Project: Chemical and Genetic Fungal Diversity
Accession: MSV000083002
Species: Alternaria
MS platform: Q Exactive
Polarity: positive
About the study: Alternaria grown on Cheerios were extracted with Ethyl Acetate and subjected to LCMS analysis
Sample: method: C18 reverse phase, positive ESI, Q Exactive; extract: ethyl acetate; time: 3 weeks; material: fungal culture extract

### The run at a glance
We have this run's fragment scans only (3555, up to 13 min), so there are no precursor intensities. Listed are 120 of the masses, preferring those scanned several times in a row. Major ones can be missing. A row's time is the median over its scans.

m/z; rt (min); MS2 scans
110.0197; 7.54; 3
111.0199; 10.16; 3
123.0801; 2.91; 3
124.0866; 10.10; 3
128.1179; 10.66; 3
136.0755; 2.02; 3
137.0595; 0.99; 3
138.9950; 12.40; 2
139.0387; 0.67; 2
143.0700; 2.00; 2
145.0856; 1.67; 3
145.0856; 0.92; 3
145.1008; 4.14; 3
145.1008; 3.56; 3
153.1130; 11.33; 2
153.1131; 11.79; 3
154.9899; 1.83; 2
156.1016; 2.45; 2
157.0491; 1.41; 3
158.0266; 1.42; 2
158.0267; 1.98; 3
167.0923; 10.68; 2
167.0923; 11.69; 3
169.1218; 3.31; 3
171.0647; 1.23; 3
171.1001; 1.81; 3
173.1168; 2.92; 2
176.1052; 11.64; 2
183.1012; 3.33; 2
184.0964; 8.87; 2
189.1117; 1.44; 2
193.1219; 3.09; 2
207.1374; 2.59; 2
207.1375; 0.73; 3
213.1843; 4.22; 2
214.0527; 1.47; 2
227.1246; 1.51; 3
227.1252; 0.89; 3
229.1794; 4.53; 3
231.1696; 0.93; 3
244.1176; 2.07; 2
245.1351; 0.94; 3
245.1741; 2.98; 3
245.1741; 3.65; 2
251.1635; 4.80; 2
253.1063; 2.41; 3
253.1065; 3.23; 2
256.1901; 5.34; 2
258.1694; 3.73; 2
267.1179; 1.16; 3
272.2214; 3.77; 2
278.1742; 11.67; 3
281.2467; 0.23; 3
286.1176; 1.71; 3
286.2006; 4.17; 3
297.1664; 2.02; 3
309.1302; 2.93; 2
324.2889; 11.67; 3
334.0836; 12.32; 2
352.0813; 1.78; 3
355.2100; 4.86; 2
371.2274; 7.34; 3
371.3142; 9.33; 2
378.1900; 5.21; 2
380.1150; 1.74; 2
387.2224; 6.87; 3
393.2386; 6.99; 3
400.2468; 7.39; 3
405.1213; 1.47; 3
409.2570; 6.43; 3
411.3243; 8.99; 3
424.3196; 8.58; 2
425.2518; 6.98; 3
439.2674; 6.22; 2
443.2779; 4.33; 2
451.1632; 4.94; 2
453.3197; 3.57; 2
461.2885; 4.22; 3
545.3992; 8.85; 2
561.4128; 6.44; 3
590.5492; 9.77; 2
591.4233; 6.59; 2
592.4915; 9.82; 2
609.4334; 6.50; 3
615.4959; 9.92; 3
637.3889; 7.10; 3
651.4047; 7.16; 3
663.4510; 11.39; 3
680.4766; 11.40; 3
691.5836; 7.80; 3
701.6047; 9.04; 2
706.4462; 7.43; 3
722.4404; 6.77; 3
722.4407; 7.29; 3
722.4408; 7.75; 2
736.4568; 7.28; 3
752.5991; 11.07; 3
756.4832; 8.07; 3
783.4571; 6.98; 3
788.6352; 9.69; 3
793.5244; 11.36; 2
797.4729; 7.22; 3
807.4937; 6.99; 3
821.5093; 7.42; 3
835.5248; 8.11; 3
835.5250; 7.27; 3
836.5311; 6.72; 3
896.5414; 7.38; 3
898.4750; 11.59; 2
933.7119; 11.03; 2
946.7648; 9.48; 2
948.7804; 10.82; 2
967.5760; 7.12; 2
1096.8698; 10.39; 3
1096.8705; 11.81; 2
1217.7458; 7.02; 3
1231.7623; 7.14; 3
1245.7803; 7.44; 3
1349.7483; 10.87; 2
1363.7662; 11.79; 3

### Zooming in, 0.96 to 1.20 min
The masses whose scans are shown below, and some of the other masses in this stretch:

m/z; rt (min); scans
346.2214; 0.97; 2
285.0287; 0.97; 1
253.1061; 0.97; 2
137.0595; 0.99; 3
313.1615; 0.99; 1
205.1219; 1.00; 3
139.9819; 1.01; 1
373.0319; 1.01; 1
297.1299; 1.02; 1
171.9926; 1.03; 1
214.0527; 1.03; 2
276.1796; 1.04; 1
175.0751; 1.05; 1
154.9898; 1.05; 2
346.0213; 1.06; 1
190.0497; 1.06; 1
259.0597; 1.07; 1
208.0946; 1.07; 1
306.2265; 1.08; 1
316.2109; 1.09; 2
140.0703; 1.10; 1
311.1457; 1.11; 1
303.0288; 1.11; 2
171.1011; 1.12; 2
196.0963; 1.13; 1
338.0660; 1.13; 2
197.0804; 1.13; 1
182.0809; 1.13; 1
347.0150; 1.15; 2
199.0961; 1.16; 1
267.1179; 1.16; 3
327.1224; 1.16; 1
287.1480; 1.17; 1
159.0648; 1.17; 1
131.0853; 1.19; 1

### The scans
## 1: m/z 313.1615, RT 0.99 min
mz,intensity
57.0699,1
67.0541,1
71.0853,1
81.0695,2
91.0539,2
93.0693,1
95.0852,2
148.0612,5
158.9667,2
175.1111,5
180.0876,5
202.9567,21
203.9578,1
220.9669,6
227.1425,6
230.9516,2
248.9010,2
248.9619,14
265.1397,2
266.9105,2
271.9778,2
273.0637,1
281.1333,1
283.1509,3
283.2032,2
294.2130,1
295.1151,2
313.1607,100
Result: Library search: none. No formula scored well. Losses from the precursor: CH2O to 283.1509. Low-mass fragments fit 148.0612 C6H6N5+, 95.0852 C7H11+, 93.0693 C7H9+, 91.0539 C7H7+, 81.0695 C6H9+, 71.0853 C5H11+, 67.0541 C5H7+, 57.0699 C4H9+.

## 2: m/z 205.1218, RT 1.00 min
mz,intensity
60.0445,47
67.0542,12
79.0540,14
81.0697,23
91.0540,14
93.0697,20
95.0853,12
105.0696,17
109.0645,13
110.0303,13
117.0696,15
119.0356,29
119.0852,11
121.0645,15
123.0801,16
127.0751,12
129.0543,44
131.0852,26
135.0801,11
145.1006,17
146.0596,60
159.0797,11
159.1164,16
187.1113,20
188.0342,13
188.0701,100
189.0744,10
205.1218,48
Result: Composition C13H17O2+; not identified further.

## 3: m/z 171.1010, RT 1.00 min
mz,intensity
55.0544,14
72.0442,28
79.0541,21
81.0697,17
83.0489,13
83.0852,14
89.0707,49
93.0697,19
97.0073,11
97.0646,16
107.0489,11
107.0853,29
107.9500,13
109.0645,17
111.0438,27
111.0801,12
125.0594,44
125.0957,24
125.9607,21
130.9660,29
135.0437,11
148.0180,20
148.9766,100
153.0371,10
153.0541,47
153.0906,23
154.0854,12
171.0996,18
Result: C9H15O3+; most likely C9H14O3 as [M+H]+. No structure assigned.

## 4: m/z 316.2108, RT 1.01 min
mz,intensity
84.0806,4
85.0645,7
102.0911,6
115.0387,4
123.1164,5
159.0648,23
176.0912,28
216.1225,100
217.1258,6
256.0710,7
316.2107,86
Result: Tentatively COC(=O)CCC(=O)OCCN1C(C)(C)CC(O)CC1(C)C (C16H29NO5, [M+H]+).
Peak formulas, by exact mass: 316.2107 precursor; 216.1225 C10H18NO4+; 176.0912 C7H14NO4+; 159.0648 C7H11O4+; 123.1164 C9H15+; 115.0387 C5H7O3+; 102.0911 C5H12NO+; 85.0645 C5H9O+; 84.0806 C5H10N+
Chance of each structure for C16H29NO5 [M+H]+: COC(=O)CCC(=O)OCCN1C(C)(C)CC(O)CC1(C)C 0.65; C=C(CC(=O)OC)OOCCN1C(C)(C)CC(O)CC1(C)C 0.06; COC(=O)CCC(=O)OCCN1C(C)(C)CCC(O)C1(C)C 0.03; something else 0.26

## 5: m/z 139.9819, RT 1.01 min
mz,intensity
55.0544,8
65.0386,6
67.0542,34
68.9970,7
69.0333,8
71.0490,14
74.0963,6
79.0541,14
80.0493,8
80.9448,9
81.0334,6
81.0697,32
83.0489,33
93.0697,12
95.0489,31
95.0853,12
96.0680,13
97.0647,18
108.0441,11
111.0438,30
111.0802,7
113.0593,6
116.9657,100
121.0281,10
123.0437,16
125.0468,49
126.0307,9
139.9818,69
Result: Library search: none. No formula scored well.

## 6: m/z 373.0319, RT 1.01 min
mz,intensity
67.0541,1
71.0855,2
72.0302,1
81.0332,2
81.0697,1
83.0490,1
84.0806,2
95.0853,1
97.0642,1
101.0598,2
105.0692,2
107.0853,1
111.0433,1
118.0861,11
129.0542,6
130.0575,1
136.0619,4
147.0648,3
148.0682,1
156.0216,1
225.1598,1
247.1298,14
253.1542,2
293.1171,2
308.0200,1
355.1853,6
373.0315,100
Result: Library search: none. No formula scored well. Low-mass fragments fit 147.0648 C6H11O4+, 129.0542 C6H9O3+, 118.0861 C5H12NO2+, 107.0853 C8H11+, 105.0692 C8H9+, 101.0598 C5H9O2+, 95.0853 C7H11+, 84.0806 C5H10N+, 83.0490 C5H7O+, 81.0697 C6H9+, 81.0332 C5H5O+, 71.0855 C5H11+, 67.0541 C5H7+.

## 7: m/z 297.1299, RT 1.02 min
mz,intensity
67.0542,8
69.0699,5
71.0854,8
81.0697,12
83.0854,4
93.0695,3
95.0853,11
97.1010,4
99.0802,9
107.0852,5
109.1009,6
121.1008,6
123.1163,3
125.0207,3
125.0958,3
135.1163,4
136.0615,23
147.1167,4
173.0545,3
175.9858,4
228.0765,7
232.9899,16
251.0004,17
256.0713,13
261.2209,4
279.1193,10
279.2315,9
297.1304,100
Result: Composition C13H22NaO6+; not identified further. Another ion of the same compound would help confirm this.
Peak formulas, by exact mass: 297.1304 precursor; 279.1193 C13H20NaO5+; 147.1167 C11H15+; 135.1163 C10H15+; 125.0958 C8H13O+; 125.0207 C4H6NaO3+; 123.1163 C9H15+; 109.1009 C8H13+; 107.0852 C8H11+; 99.0802 C6H11O+; 97.1010 C7H13+; 95.0853 C7H11+; 93.0695 C7H9+; 83.0854 C6H11+; 81.0697 C6H9+; 71.0854 C5H11+; 69.0699 C5H9+; 67.0542 C5H7+

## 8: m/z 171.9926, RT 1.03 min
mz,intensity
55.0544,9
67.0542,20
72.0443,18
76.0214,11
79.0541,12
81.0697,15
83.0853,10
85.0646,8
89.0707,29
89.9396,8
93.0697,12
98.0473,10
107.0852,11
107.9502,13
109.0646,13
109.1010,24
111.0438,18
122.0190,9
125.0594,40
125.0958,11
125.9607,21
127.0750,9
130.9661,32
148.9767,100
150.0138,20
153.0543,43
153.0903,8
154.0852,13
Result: Probably not a sample metabolite as such: iron adduct ion, FeC4H8N2O2+. This scan alone may not settle the call.

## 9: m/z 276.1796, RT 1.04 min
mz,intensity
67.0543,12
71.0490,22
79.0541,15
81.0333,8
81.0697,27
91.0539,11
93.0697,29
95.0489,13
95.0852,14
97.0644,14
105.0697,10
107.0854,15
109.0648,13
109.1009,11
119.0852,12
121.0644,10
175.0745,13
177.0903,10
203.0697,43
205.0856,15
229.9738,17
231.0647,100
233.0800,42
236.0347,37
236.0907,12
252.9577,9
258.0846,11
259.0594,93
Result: Tentative composition C13H26NO5+. This spectrum alone may not be enough to confirm it. Much of the strong signal is not assigned to this ion.

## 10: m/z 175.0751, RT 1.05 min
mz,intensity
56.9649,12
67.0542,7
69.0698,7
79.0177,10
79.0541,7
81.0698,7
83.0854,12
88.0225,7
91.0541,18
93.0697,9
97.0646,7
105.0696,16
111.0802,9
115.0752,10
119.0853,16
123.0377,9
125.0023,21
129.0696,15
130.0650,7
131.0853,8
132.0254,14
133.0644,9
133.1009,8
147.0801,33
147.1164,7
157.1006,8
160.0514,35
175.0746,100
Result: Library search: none. No formula scored well. Losses from the precursor: CO to 147.0801, C2H2O to 133.0644, CO2 to 131.0853, CH2O2 to 129.0696. Low-mass fragments fit 131.0853 C10H11+, 130.0650 C9H8N+, 129.0696 C10H9+, 119.0853 C9H11+, 111.0802 C7H11O+, 105.0696 C8H9+, 97.0646 C6H9O+, 93.0697 C7H9+, 91.0541 C7H7+, 81.0698 C6H9+, 79.0541 C6H7+, 79.0177 C5H3O+, 69.0698 C5H9+, 67.0542 C5H7+.

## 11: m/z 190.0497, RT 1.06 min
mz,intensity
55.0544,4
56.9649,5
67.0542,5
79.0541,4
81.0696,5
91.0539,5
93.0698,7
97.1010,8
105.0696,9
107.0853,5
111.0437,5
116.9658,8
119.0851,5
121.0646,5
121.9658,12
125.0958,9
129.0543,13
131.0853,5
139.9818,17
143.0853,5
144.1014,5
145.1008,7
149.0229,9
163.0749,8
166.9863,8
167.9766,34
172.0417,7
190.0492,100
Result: Tentative composition C10H8NO3+. This scan alone may not settle the call.

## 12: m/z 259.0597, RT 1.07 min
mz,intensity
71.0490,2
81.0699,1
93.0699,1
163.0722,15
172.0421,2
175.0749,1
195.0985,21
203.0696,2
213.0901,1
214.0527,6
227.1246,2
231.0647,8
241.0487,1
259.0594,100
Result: Composition C14H11O5+; not identified further. This scan alone may not settle the call.

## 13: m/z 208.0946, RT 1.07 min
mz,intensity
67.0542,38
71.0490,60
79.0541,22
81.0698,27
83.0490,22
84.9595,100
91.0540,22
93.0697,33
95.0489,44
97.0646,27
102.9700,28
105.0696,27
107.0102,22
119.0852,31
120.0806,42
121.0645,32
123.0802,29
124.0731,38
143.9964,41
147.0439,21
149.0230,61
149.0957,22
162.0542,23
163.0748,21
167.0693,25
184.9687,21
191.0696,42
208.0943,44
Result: Tentative composition C9H15NNaO3+. Another ion of the same compound would help confirm this.
Peak formulas, by exact mass: 208.0943 precursor; 167.0693 C9H11O3+; 124.0731 C5H11NNaO+; 123.0802 C8H11O+; 121.0645 C8H9O+; 120.0806 C8H10N+; 119.0852 C9H11+; 107.0102 C4H4NaO2+; 105.0696 C8H9+; 97.0646 C6H9O+; 95.0489 C6H7O+; 93.0697 C7H9+; 91.0540 C7H7+; 83.0490 C5H7O+; 81.0698 C6H9+; 79.0541 C6H7+; 71.0490 C4H7O+; 67.0542 C5H7+

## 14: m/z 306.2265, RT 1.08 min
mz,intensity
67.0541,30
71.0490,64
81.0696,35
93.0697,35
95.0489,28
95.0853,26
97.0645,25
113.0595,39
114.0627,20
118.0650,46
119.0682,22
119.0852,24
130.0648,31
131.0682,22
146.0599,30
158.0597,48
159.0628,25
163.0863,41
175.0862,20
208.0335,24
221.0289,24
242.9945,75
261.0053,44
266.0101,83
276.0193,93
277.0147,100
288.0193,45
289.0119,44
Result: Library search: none. No formula scored well. Low-mass fragments fit 119.0852 C9H11+, 118.0650 C8H8N+, 97.0645 C6H9O+, 95.0853 C7H11+, 95.0489 C6H7O+, 93.0697 C7H9+, 81.0696 C6H9+, 71.0490 C4H7O+, 67.0541 C5H7+.

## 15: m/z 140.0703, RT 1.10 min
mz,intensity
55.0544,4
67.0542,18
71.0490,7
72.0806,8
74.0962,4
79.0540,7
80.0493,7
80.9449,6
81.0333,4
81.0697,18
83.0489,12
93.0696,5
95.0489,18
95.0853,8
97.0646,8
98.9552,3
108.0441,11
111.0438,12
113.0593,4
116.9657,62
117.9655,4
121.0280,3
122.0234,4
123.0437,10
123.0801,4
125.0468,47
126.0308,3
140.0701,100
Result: C7H10NO2+; most likely C7H9NO2 as [M+H]+. No structure assigned.
Peak formulas, by exact mass: 140.0701 precursor; 125.0468 C6H7NO2+•; 123.0437 C7H7O2+; 113.0593 C6H9O2+; 111.0438 C6H7O2+; 108.0441 C6H6NO+; 97.0646 C6H9O+; 95.0489 C6H7O+; 83.0489 C5H7O+; 81.0697 C6H9+; 81.0333 C5H5O+; 80.0493 C5H6N+; 79.0540 C6H7+; 71.0490 C4H7O+; 67.0542 C5H7+; 55.0544 C4H7+

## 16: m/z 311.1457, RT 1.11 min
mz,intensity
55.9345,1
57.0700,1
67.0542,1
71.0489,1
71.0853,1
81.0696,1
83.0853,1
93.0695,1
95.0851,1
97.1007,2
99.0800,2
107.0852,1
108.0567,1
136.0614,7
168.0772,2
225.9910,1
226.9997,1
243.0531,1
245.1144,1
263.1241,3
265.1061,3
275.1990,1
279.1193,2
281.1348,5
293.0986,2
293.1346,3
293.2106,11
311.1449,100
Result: Tentative composition C14H24NaO6+. Another ion of the same compound would help confirm this.
Peak formulas, by exact mass: 311.1449 precursor; 293.1346 C14H22NaO5+; 281.1348 C13H22NaO5+; 279.1193 C13H20NaO5+; 263.1241 C13H20NaO4+; 168.0772 C9H12O3+•; 108.0567 C7H8O+•; 107.0852 C8H11+; 99.0800 C6H11O+; 97.1007 C7H13+; 95.0851 C7H11+; 93.0695 C7H9+; 83.0853 C6H11+; 81.0696 C6H9+; 71.0853 C5H11+; 71.0489 C4H7O+; 67.0542 C5H7+; 57.0700 C4H9+

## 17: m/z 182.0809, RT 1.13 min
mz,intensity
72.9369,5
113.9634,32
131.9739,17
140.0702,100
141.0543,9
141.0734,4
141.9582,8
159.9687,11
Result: C9H12NO3+; most likely C9H11NO3 as [M+H]+. No structure assigned.
Peak formulas, by exact mass: 141.0543 C7H9O3+; 140.0702 C7H10NO2+

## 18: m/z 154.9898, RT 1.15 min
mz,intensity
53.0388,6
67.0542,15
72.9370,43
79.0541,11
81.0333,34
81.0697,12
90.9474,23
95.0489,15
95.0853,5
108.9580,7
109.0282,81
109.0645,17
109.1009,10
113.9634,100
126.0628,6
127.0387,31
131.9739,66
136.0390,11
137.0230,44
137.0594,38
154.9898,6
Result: Probably not a sample metabolite as such: iron adduct ion, FeC4H7N2O+.

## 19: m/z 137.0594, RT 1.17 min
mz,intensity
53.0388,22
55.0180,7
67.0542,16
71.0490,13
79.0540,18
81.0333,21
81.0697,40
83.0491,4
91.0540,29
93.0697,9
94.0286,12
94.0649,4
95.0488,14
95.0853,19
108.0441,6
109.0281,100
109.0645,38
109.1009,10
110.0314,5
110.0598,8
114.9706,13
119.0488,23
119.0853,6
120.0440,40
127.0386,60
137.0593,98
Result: Composition C8H9O2+; not identified further.
Peak formulas, by exact mass: 137.0593 precursor; 119.0488 C8H7O+; 109.0645 C7H9O+; 109.0281 C6H5O2+; 95.0488 C6H7O+; 93.0697 C7H9+; 91.0540 C7H7+; 83.0491 C5H7O+; 81.0697 C6H9+; 81.0333 C5H5O+; 79.0540 C6H7+; 71.0490 C4H7O+; 67.0542 C5H7+; 55.0180 C3H3O+; 53.0388 C4H5+

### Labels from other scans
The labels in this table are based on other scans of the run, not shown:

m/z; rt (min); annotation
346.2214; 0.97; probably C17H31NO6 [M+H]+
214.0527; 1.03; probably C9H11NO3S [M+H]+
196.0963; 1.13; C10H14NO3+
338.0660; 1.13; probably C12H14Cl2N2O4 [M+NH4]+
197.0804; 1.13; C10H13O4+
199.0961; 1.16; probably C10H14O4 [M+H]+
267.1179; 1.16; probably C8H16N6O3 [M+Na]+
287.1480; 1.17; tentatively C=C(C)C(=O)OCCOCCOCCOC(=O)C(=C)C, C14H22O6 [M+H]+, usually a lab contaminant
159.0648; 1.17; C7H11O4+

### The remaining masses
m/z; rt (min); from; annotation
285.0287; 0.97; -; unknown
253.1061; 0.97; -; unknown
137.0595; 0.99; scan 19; C8H9O2+
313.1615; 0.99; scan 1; unknown
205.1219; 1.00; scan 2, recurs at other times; probably C13H17O2+ (perhaps background, or a peak's tail)
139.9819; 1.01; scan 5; unknown
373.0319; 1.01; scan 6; unknown
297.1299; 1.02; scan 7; probably C13H22NaO6+
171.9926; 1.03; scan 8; probably an iron adduct ion
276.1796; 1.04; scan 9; tentatively C13H26NO5+ (the spectrum may be mixed)
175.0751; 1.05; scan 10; unknown
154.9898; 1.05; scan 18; probably an iron adduct ion
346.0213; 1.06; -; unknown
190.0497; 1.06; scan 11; tentatively C10H8NO3+
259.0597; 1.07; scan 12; probably C14H11O5+
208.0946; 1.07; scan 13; tentatively C9H15NNaO3+
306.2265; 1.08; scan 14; unknown
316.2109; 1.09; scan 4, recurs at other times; tentatively COC(=O)CCC(=O)OCCN1C(C)(C)CC(O)CC1(C)C, C16H29NO5 [M+H]+, usually a lab contaminant (perhaps background, or a peak's tail)
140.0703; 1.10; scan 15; probably C7H9NO2 [M+H]+
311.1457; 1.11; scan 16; tentatively C14H24NaO6+
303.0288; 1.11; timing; probably [M+H-H2O]+ of the molecule that gives 338.0660 (C12H14Cl2N2O4)
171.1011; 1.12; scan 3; probably C9H14O3 [M+H]+
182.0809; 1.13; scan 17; probably C9H11NO3 [M+H]+
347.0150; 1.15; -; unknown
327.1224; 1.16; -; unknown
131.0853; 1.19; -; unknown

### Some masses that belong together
- At 1.13 min, 2 masses probably come from one molecule, C12H14Cl2N2O4: 338.0660 [M+NH4]+ and 303.0288 [M+H-H2O]+.